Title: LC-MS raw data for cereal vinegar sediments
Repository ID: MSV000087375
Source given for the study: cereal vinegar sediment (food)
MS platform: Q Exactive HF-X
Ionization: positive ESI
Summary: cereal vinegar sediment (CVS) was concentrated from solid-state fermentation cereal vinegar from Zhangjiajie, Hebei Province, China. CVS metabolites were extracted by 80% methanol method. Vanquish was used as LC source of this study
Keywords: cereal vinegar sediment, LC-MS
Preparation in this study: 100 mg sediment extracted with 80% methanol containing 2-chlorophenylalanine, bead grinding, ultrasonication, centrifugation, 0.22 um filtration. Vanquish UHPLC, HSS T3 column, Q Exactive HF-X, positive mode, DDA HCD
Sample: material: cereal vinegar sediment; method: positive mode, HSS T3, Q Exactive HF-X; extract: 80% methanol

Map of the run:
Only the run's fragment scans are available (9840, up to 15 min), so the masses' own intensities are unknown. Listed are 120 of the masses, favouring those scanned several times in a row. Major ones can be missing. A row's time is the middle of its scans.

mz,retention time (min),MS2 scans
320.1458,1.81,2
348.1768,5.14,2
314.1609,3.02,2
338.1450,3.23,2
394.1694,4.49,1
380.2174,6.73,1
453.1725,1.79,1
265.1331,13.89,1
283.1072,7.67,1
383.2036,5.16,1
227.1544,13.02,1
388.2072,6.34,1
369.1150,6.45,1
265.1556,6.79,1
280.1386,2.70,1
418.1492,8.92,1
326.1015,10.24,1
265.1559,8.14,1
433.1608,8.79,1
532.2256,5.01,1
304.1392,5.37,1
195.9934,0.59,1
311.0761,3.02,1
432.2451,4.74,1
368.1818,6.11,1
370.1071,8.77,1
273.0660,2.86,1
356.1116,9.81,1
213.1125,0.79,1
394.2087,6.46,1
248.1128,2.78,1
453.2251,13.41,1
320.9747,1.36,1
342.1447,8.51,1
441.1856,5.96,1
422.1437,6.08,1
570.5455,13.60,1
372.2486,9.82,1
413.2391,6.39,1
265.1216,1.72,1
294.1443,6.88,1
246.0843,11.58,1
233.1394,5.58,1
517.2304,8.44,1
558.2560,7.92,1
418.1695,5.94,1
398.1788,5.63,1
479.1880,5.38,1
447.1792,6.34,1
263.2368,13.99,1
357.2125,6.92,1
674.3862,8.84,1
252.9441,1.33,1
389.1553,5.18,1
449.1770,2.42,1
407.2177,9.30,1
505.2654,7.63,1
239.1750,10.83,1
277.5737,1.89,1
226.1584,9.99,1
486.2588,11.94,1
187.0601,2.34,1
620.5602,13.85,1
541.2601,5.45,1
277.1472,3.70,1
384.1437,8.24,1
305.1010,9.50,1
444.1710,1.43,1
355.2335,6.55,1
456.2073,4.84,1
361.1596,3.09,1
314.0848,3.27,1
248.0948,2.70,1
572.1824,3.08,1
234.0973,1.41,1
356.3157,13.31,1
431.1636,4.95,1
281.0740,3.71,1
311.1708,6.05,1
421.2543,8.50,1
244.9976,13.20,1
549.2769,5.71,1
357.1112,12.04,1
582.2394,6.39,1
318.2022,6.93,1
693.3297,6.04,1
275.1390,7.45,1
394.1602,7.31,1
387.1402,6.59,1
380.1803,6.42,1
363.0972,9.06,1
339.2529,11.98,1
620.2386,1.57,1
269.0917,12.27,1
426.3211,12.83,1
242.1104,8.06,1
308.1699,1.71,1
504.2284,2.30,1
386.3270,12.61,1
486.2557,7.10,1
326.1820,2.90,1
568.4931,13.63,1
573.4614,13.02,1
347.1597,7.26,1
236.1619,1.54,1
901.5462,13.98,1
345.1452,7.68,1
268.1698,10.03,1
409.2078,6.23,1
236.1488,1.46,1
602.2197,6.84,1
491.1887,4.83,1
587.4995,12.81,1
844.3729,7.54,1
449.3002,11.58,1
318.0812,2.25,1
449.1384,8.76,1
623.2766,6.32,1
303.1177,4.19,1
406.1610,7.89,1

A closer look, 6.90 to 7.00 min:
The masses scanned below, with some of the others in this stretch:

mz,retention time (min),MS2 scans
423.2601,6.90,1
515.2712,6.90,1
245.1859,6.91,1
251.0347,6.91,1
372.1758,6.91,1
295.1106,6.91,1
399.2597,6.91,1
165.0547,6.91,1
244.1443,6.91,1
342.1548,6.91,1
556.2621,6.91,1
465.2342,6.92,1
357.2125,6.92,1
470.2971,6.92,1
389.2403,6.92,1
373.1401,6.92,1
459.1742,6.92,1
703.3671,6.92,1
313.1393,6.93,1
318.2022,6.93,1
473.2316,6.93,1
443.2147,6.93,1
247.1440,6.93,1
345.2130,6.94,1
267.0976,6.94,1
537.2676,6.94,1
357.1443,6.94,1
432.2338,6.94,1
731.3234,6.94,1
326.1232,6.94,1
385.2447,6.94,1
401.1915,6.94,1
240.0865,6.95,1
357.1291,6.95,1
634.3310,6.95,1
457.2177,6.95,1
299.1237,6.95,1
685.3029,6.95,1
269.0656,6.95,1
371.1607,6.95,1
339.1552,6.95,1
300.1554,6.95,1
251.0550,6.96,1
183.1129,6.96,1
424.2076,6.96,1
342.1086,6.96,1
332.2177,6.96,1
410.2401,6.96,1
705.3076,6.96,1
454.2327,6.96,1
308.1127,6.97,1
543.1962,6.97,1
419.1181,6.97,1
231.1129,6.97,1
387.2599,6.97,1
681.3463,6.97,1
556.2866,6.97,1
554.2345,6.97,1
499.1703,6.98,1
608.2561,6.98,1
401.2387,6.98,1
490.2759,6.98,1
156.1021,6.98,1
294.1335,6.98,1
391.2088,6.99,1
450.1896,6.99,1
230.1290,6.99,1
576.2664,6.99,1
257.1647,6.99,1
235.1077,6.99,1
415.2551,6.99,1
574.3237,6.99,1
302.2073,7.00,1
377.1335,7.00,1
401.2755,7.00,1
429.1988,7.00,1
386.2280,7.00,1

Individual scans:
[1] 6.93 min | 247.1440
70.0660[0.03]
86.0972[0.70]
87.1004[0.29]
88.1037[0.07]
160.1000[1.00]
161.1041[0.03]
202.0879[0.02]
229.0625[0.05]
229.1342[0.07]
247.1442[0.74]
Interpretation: Ion formula probably C14H19N2O2+. May be an in-source fragment.
Fragment ions:
- 86.0972 C5H12N+
- 160.1000 C10H12N2+•
- 229.1342 C14H17N2O+ (loss of H2O)
- 247.1442 precursor

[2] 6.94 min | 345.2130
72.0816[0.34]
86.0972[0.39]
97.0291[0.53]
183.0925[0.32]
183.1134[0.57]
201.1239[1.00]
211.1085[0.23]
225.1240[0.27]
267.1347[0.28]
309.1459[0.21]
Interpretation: Likely formula C15H28N4O5 ([M+H]+, ion C15H29N4O5+). A better scan would help confirm this.
Candidates for C15H28N4O5 [M+H]+, with the chance of each:
- 0.15 Val-Asn-Ile, CCC(C)C(NC(=O)C(CC(N)=O)NC(=O)C(N)C(C)C)C(=O)O
- 0.05 Val-Asn-Leu, CC(C)CC(NC(=O)C(CC(N)=O)NC(=O)C(N)C(C)C)C(=O)O
- 0.80 something else
Fragment ions:
- 72.0816 C4H10N+
- 86.0972 C5H12N+
- 97.0291 C5H5O2+
- 183.0925 C12H11N2+
- 183.1134 C9H15N2O2+
- 201.1239 C9H17N2O3+
- 211.1085 C10H15N2O3+
- 225.1240 C11H17N2O3+
- 267.1347 C13H19N2O4+

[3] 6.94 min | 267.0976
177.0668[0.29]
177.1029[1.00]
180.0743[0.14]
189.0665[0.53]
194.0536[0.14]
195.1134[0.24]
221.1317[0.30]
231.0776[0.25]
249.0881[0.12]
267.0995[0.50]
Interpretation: Likely formula C12H14N2O5 ([M+H]+, ion C12H15N2O5+).
Fragment ions:
- 177.0668 C9H9N2O2+ (loss of C3H6O3)
- 177.1029 C10H13N2O+ (loss of C2H2O4)
- 189.0665 C10H9N2O2+ (loss of C2H6O3)
- 195.1134 C10H15N2O2+ (loss of C2O3)
- 231.0776 C12H11N2O3+ (loss of 2 H2O)
- 249.0881 C12H13N2O4+ (loss of H2O)
- 267.0995 precursor

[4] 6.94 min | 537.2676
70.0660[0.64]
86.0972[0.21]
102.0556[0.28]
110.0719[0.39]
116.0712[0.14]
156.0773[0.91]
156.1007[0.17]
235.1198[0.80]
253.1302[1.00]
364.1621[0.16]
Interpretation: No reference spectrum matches. No confident formula. Fragments with one fitting formula: 156.0773 C6H10N3O2+, 116.0712 C5H10NO2+, 110.0719 C5H8N3+, 102.0556 C4H8NO2+, 86.0972 C5H12N+, 70.0660 C4H8N+. Possible markers: 110.0719 (histidine immonium), 86.0972 (leucine or isoleucine immonium), 70.0660 (proline immonium).

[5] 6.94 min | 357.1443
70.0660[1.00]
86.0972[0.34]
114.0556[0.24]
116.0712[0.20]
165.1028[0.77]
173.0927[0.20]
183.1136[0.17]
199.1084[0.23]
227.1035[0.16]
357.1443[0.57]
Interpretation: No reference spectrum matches. Formula candidates: C19H21N2O5+, score 0.82. If right, neutral C19H20N2O5, [M+H]+. If C19H21N2O5+: fragments: 227.1035 C10H15N2O4+, 199.1084 C9H15N2O3+, 183.1136 C9H15N2O2+, 173.0927 C7H13N2O3+, 165.1028 C9H13N2O+, 116.0712 C5H10NO2+, 114.0556 C5H8NO2+, 86.0972 C5H12N+, 70.0660 C4H8N+.

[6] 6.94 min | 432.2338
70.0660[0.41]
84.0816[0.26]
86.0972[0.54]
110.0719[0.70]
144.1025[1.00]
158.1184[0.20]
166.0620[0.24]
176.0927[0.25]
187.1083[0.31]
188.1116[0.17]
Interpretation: Likely formula C19H33N3O8 ([M+H]+, ion C19H34N3O8+). A better scan would help confirm this.
Fragment ions:
- 70.0660 C4H8N+
- 84.0816 C5H10N+
- 86.0972 C5H12N+
- 110.0719 C5H8N3+
- 144.1025 C7H14NO2+
- 158.1184 C8H16NO2+
- 166.0620 C7H8N3O2+
- 176.0927 C7H14NO4+
- 187.1083 C8H15N2O3+

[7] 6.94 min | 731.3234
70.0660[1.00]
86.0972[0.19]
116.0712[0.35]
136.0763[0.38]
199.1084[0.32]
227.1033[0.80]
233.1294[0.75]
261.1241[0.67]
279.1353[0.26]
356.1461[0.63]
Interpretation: Likely formula C34H46N6O12 ([M+H]+, ion C34H47N6O12+). Class: Polypeptides.
Fragment ions:
- 70.0660 C4H8N+
- 86.0972 C5H12N+
- 116.0712 C5H10NO2+
- 136.0763 C8H10NO+
- 199.1084 C9H15N2O3+
- 227.1033 C10H15N2O4+
- 233.1294 C13H17N2O2+
- 261.1241 C14H17N2O3+
- 279.1353 C14H19N2O4+

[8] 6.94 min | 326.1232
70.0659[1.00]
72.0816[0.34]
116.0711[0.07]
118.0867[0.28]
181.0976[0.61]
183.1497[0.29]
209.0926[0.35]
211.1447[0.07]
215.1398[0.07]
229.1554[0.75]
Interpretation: Ion formula C15H20NO7+; adduct and structure open. A better scan would help confirm this. Some main peaks are unassigned, so the spectrum may be mixed.

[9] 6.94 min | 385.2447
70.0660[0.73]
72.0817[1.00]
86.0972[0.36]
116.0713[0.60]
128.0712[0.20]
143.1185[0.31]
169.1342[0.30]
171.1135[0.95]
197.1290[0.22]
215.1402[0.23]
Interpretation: Likely formula C18H32N4O5 ([M+H]+, ion C18H33N4O5+).
Fragment ions:
- 70.0660 C4H8N+
- 72.0817 C4H10N+
- 86.0972 C5H12N+
- 116.0713 C5H10NO2+
- 128.0712 C6H10NO2+
- 143.1185 C7H15N2O+
- 169.1342 C9H17N2O+
- 171.1135 C8H15N2O2+
- 197.1290 C10H17N2O2+
- 215.1402 C10H19N2O3+

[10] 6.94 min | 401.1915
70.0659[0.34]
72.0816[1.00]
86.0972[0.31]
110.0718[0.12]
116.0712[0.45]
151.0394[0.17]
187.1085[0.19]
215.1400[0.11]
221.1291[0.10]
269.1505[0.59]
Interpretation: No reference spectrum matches. Formula candidates: C18H29N2O8+, score 0.54. If C18H29N2O8+: peaks explained: 269.1505 C13H21N2O4+, 221.1291 C12H17N2O2+, 215.1400 C10H19N2O3+, 187.1085 C8H15N2O3+, 151.0394 C8H7O3+, 116.0712 C5H10NO2+, 86.0972 C5H12N+, 72.0816 C4H10N+, 70.0659 C4H8N+. Precursor loses C5H8O4 to 269.1505, C6H12O6 to 221.1291.

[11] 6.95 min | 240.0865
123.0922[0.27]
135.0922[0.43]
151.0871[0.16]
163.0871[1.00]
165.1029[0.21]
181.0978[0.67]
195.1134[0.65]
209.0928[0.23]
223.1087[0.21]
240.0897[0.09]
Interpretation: Ion formula probably C11H14NO5+. This ion alone may not settle the call. Some main peaks are unassigned, so the spectrum may be mixed.

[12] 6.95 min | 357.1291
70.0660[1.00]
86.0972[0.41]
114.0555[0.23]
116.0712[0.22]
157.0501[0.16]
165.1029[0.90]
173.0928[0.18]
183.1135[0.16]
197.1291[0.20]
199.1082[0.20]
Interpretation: Ion formula probably C15H21N2O8+.
Fragment ions:
- 70.0660 C4H8N+
- 86.0972 C5H12N+
- 114.0555 C5H8NO2+
- 116.0712 C5H10NO2+
- 157.0501 C7H9O4+
- 165.1029 C9H13N2O+
- 173.0928 C7H13N2O3+
- 183.1135 C9H15N2O2+
- 197.1291 C10H17N2O2+
- 199.1082 C9H15N2O3+

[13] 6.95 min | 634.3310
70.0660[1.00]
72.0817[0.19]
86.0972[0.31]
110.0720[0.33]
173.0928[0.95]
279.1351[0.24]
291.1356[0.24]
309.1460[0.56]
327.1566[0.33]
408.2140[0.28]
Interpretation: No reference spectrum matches. No confident formula. Fragments with one fitting formula: 173.0928 C7H13N2O3+, 110.0720 C5H8N3+, 86.0972 C5H12N+, 70.0660 C4H8N+. Possible markers: 110.0720 (histidine immonium), 86.0972 (leucine or isoleucine immonium), 70.0660 (proline immonium).

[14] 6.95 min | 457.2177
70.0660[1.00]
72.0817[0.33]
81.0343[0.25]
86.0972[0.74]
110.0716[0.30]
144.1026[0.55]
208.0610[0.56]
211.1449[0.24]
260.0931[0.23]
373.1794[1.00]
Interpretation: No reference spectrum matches. No confident formula. Fragments with one fitting formula: 144.1026 C7H14NO2+, 110.0716 C5H8N3+, 86.0972 C5H12N+, 81.0343 C5H5O+, 70.0660 C4H8N+. Possible markers: 110.0716 (histidine immonium), 86.0972 (leucine or isoleucine immonium), 70.0660 (proline immonium).

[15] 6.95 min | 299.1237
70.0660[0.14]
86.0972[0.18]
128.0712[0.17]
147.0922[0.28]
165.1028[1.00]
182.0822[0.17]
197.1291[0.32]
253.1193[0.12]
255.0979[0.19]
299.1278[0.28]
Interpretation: Ion formula C13H19N2O6+; adduct and structure open.
Fragment ions:
- 70.0660 C4H8N+
- 86.0972 C5H12N+
- 128.0712 C6H10NO2+
- 147.0922 C9H11N2+
- 165.1028 C9H13N2O+
- 182.0822 C9H12NO3+
- 197.1291 C10H17N2O2+
- 253.1193 C12H17N2O4+ (loss of CH2O2)
- 255.0979 C11H15N2O5+ (loss of C2H4O)
- 299.1278 precursor

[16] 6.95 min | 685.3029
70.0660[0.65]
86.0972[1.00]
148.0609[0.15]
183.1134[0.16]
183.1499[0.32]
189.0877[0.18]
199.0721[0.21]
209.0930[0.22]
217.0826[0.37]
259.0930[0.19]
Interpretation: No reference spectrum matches. No confident formula. Fragments with one fitting formula: 148.0609 C5H10NO4+, 86.0972 C5H12N+, 70.0660 C4H8N+. Possible markers: 86.0972 (leucine or isoleucine immonium), 70.0660 (proline immonium).

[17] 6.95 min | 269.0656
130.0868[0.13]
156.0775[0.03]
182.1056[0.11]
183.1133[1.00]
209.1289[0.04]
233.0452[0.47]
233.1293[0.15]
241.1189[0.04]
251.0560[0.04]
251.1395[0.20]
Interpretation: Ion formula probably C12H13O7+. This ion alone may not settle the call.

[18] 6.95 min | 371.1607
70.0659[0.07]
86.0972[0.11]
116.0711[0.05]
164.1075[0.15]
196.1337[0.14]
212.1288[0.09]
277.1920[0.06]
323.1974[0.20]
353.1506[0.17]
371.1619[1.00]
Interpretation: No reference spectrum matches. No confident formula. Fragments with one fitting formula: 164.1075 C10H14NO+, 116.0711 C5H10NO2+, 86.0972 C5H12N+, 70.0659 C4H8N+. Possible markers: 86.0972 (leucine or isoleucine immonium), 70.0659 (proline immonium).

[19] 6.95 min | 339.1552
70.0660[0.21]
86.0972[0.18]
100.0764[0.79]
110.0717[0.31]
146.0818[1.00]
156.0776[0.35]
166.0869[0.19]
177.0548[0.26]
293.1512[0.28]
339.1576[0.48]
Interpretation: Likely formula C16H22N2O6 ([M+H]+, ion C16H23N2O6+). Class: Carboxylic acids and derivatives.
Fragment ions:
- 70.0660 C4H8N+
- 86.0972 C5H12N+
- 100.0764 C5H10NO+
- 146.0818 C6H12NO3+
- 166.0869 C9H12NO2+
- 177.0548 C10H9O3+
- 293.1512 C15H21N2O4+ (loss of CH2O2)
- 339.1576 precursor

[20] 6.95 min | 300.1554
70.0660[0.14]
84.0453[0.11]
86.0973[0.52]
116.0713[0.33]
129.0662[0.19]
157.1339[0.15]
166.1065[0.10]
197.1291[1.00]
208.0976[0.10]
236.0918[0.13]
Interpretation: Ion formula probably C13H22N3O5+.
Fragment ions:
- 70.0660 C4H8N+
- 84.0453 C4H6NO+
- 86.0973 C5H12N+
- 116.0713 C5H10NO2+
- 129.0662 C5H9N2O2+
- 157.1339 C8H17N2O+
- 197.1291 C10H17N2O2+
- 208.0976 C11H14NO3+ (loss of C2H8N2O2)

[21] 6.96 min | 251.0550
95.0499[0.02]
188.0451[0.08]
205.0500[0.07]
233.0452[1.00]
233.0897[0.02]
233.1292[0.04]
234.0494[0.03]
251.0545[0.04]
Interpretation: Ion formula probably C12H11O6+.
Fragment ions:
- 205.0500 C11H9O4+ (loss of CH2O2)
- 233.0452 C12H9O5+ (loss of H2O)
- 251.0545 precursor

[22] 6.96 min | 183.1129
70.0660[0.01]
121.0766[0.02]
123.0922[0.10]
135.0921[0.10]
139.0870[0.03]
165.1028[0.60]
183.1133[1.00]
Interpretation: Ion formula C9H15N2O2+; adduct and structure open.
Fragment ions:
- 123.0922 C7H11N2+ (loss of C2H4O2)
- 135.0921 C8H11N2+ (loss of CH4O2)
- 139.0870 C7H11N2O+ (loss of C2H4O)
- 165.1028 C9H13N2O+ (loss of H2O)
- 183.1133 precursor

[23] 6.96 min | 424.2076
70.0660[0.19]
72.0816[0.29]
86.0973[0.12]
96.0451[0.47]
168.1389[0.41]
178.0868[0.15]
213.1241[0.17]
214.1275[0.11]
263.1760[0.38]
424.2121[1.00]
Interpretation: Ion formula probably C20H30N3O7+. The call may need more than this one scan.
Candidates for C20H29N3O7 [M+H]+, with the chance of each:
- 0.33 Ile-Glu-Tyr, CCC(C)C(N)C(=O)NC(CCC(=O)O)C(=O)NC(Cc1ccc(O)cc1)C(=O)O
- 0.03 Leu-Glu-Tyr, CC(C)CC(N)C(=O)NC(CCC(=O)O)C(=O)NC(Cc1ccc(O)cc1)C(=O)O
- 0.64 something else
Fragment ions:
- 70.0660 C4H8N+
- 72.0816 C4H10N+
- 86.0973 C5H12N+
- 96.0451 C5H6NO+
- 168.1389 C10H18NO+
- 178.0868 C10H12NO2+
- 213.1241 C10H17N2O3+
- 263.1760 C15H23N2O2+
- 424.2121 precursor

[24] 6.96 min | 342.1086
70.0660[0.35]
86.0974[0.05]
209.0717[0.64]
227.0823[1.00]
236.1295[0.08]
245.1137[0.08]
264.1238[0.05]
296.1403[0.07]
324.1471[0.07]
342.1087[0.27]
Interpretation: Formula C17H15N3O5 ([M+H]+), rings plus double bonds: 12. No structure assigned.
Fragment ions:
- 70.0660 C4H8N+
- 209.0717 C13H9N2O+
- 227.0823 C13H11N2O2+
- 342.1087 precursor

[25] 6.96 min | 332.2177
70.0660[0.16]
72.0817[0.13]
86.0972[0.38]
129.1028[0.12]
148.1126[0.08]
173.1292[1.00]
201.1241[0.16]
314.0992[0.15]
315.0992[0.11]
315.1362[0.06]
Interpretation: Likely formula C15H29N3O5 ([M+H]+, ion C15H30N3O5+).
Candidates for C15H29N3O5 [M+H]+, with the chance of each:
- 0.18 Ser-Ile-Ile, CCC(C)C(NC(=O)C(NC(=O)C(N)CO)C(C)CC)C(=O)O
- 0.10 Ser-Ile-Leu, CCC(C)C(NC(=O)C(N)CO)C(=O)NC(CC(C)C)C(=O)O
- 0.08 Thr-Val-Leu, CC(C)CC(NC(=O)C(NC(=O)C(N)C(C)O)C(C)C)C(=O)O
- 0.06 Ser-Leu-Leu, CC(C)CC(NC(=O)C(CC(C)C)NC(=O)C(N)CO)C(=O)O
- 0.06 Thr-Val-Ile, CCC(C)C(NC(=O)C(NC(=O)C(N)C(C)O)C(C)C)C(=O)O
- 0.52 something else
Fragment ions:
- 70.0660 C4H8N+
- 72.0817 C4H10N+
- 86.0972 C5H12N+
- 129.1028 C6H13N2O+
- 148.1126 C10H14N+
- 173.1292 C8H17N2O2+
- 201.1241 C9H17N2O3+

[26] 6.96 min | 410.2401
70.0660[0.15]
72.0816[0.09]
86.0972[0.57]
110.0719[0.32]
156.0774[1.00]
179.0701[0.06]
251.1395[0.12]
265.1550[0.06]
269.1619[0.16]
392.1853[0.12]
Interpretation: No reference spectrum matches. Formula candidates: C19H32N5O5+, score 0.12. Fragments with one fitting formula: 156.0774 C6H10N3O2+, 110.0719 C5H8N3+, 86.0972 C5H12N+, 72.0816 C4H10N+. Possible markers: 110.0719 (histidine immonium), 86.0972 (leucine or isoleucine immonium).

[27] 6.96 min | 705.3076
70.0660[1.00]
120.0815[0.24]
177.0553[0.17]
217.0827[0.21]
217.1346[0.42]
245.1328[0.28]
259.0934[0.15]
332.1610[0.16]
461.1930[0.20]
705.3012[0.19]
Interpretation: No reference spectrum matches. No confident formula. Fragments with one fitting formula: 120.0815 C8H10N+, 70.0660 C4H8N+. Possible markers: 120.0815 (phenylalanine immonium), 70.0660 (proline immonium).

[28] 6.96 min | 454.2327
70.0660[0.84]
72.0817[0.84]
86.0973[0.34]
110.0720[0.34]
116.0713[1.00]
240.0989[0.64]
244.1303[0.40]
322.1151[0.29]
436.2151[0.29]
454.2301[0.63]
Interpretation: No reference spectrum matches. No confident formula. Fragments with one fitting formula: 116.0713 C5H10NO2+, 110.0720 C5H8N3+, 86.0973 C5H12N+, 72.0817 C4H10N+, 70.0660 C4H8N+. Possible markers: 110.0720 (histidine immonium), 86.0973 (leucine or isoleucine immonium), 70.0660 (proline immonium).

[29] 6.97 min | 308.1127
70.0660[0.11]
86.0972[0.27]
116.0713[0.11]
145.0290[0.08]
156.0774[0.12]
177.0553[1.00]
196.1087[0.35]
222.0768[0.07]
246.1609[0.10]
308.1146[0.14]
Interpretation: Likely formula C15H17NO6 ([M+H]+, ion C15H18NO6+).
Fragment ions:
- 70.0660 C4H8N+
- 86.0972 C5H12N+
- 116.0713 C5H10NO2+
- 145.0290 C9H5O2+
- 177.0553 C10H9O3+
- 222.0768 C11H12NO4+ (loss of C4H6O2)
- 308.1146 precursor

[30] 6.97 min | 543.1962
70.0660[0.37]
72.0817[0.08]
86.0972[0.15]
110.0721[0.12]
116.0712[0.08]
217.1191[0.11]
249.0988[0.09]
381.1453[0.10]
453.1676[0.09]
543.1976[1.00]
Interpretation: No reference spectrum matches. No confident formula. Precursor loses C6H10O5 to 381.1453. Fragments with one fitting formula: 116.0712 C5H10NO2+, 110.0721 C5H8N3+, 86.0972 C5H12N+, 70.0660 C4H8N+. Possible markers: 110.0721 (histidine immonium), 86.0972 (leucine or isoleucine immonium), 70.0660 (proline immonium).

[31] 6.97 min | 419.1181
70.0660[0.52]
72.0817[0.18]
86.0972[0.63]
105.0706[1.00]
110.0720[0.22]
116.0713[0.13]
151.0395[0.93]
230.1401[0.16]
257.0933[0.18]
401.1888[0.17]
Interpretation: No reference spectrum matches. No confident formula. Fragments with one fitting formula: 116.0713 C5H10NO2+, 110.0720 C5H8N3+, 105.0706 C8H9+, 86.0972 C5H12N+, 70.0660 C4H8N+. Possible markers: 110.0720 (histidine immonium), 86.0972 (leucine or isoleucine immonium), 70.0660 (proline immonium).

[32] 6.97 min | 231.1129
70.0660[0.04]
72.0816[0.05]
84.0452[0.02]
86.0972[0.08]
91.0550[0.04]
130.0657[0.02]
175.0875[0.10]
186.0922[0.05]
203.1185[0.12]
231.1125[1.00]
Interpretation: Ion formula C13H15N2O2+; adduct and structure open. Class: Carboxylic acids and derivatives.
Fragment ions:
- 70.0660 C4H8N+
- 72.0816 C4H10N+
- 84.0452 C4H6NO+
- 91.0550 C7H7+
- 130.0657 C9H8N+
- 175.0875 C10H11N2O+ (loss of C3H4O)
- 186.0922 C12H12NO+ (loss of CH3NO)
- 203.1185 C12H15N2O+ (loss of CO)
- 231.1125 precursor

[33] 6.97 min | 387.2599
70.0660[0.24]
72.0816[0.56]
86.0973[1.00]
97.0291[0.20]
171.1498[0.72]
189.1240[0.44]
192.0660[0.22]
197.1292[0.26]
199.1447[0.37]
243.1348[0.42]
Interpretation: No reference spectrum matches. Formula candidates: C18H35N4O5+, score 0.44. Fragments with one fitting formula: 171.1498 C9H19N2O+, 97.0291 C5H5O2+, 86.0973 C5H12N+, 72.0816 C4H10N+, 70.0660 C4H8N+. Possible markers: 86.0973 (leucine or isoleucine immonium), 70.0660 (proline immonium).

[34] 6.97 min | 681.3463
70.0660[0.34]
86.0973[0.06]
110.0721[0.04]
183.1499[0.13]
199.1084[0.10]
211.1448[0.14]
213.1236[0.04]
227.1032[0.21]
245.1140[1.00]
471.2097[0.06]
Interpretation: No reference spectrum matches. No confident formula. Fragments with one fitting formula: 86.0973 C5H12N+, 70.0660 C4H8N+. Possible markers: 70.0660 (proline immonium).

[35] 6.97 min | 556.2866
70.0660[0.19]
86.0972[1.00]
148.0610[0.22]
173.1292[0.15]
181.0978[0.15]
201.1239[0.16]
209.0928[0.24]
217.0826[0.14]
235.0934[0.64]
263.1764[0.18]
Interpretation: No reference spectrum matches. Formula candidates: C26H42N3O10+, score 0.15. Fragments with one fitting formula: 173.1292 C8H17N2O2+, 148.0610 C5H10NO4+, 86.0972 C5H12N+, 70.0660 C4H8N+. Possible markers: 86.0972 (leucine or isoleucine immonium), 70.0660 (proline immonium).

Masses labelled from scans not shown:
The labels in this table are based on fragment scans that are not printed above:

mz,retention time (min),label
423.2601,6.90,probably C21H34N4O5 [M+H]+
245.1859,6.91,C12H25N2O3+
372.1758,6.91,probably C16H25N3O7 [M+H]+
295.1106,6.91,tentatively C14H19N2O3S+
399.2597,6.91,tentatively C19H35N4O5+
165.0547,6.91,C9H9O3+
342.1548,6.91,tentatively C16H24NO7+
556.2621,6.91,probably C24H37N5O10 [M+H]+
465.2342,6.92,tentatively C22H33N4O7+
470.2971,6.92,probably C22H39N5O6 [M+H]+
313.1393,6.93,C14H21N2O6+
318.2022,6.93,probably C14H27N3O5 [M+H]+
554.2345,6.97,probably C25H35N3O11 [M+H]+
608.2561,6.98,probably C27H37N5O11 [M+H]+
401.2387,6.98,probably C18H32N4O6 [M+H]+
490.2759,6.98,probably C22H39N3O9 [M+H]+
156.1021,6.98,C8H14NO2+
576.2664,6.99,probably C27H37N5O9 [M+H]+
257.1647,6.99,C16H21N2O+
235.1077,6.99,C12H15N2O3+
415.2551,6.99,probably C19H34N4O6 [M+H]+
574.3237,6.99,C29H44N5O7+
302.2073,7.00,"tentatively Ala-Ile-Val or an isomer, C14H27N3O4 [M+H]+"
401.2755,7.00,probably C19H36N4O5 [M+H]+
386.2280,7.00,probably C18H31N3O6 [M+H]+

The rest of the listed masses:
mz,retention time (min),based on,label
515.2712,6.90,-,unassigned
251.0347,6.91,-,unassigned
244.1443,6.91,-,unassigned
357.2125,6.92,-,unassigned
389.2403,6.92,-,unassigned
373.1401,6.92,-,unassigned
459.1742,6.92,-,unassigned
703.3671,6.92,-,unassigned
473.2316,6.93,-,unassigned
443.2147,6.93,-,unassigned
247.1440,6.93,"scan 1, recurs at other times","tentatively C14H19N2O2+ (perhaps background, or a peak's tail)"
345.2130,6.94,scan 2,probably C15H28N4O5 [M+H]+
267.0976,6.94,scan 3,probably C12H14N2O5 [M+H]+
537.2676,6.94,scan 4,unassigned
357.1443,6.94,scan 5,unassigned
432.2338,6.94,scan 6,probably C19H33N3O8 [M+H]+
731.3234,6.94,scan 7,probably C34H46N6O12 [M+H]+
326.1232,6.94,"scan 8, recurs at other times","probably C15H20NO7+ (the spectrum may be mixed) (perhaps background, or a peak's tail)"
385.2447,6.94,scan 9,probably C18H32N4O5 [M+H]+
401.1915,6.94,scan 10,unassigned
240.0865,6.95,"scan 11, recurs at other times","tentatively C11H14NO5+ (the spectrum may be mixed) (perhaps background, or a peak's tail)"
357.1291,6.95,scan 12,tentatively C15H21N2O8+
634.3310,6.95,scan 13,unassigned
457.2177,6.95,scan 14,unassigned
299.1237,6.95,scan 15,C13H19N2O6+
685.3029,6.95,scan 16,unassigned
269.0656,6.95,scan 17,tentatively C12H13O7+
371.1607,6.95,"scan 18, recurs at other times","unassigned (perhaps background, or a peak's tail)"
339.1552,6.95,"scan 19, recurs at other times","probably C16H22N2O6 [M+H]+ (perhaps background, or a peak's tail)"
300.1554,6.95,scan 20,tentatively C13H22N3O5+
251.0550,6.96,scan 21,tentatively C12H11O6+
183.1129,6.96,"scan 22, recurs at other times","C9H15N2O2+ (perhaps background, or a peak's tail)"
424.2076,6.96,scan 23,tentatively C20H30N3O7+
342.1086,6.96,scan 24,probably C17H15N3O5 [M+H]+
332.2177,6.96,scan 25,probably C15H29N3O5 [M+H]+
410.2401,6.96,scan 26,unassigned
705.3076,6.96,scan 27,unassigned
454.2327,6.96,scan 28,unassigned
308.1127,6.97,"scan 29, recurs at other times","probably C15H17NO6 [M+H]+ (perhaps background, or a peak's tail)"
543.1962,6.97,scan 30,unassigned
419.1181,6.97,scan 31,unassigned
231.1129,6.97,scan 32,C13H15N2O2+
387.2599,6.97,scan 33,unassigned
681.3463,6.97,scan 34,unassigned
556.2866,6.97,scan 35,unassigned
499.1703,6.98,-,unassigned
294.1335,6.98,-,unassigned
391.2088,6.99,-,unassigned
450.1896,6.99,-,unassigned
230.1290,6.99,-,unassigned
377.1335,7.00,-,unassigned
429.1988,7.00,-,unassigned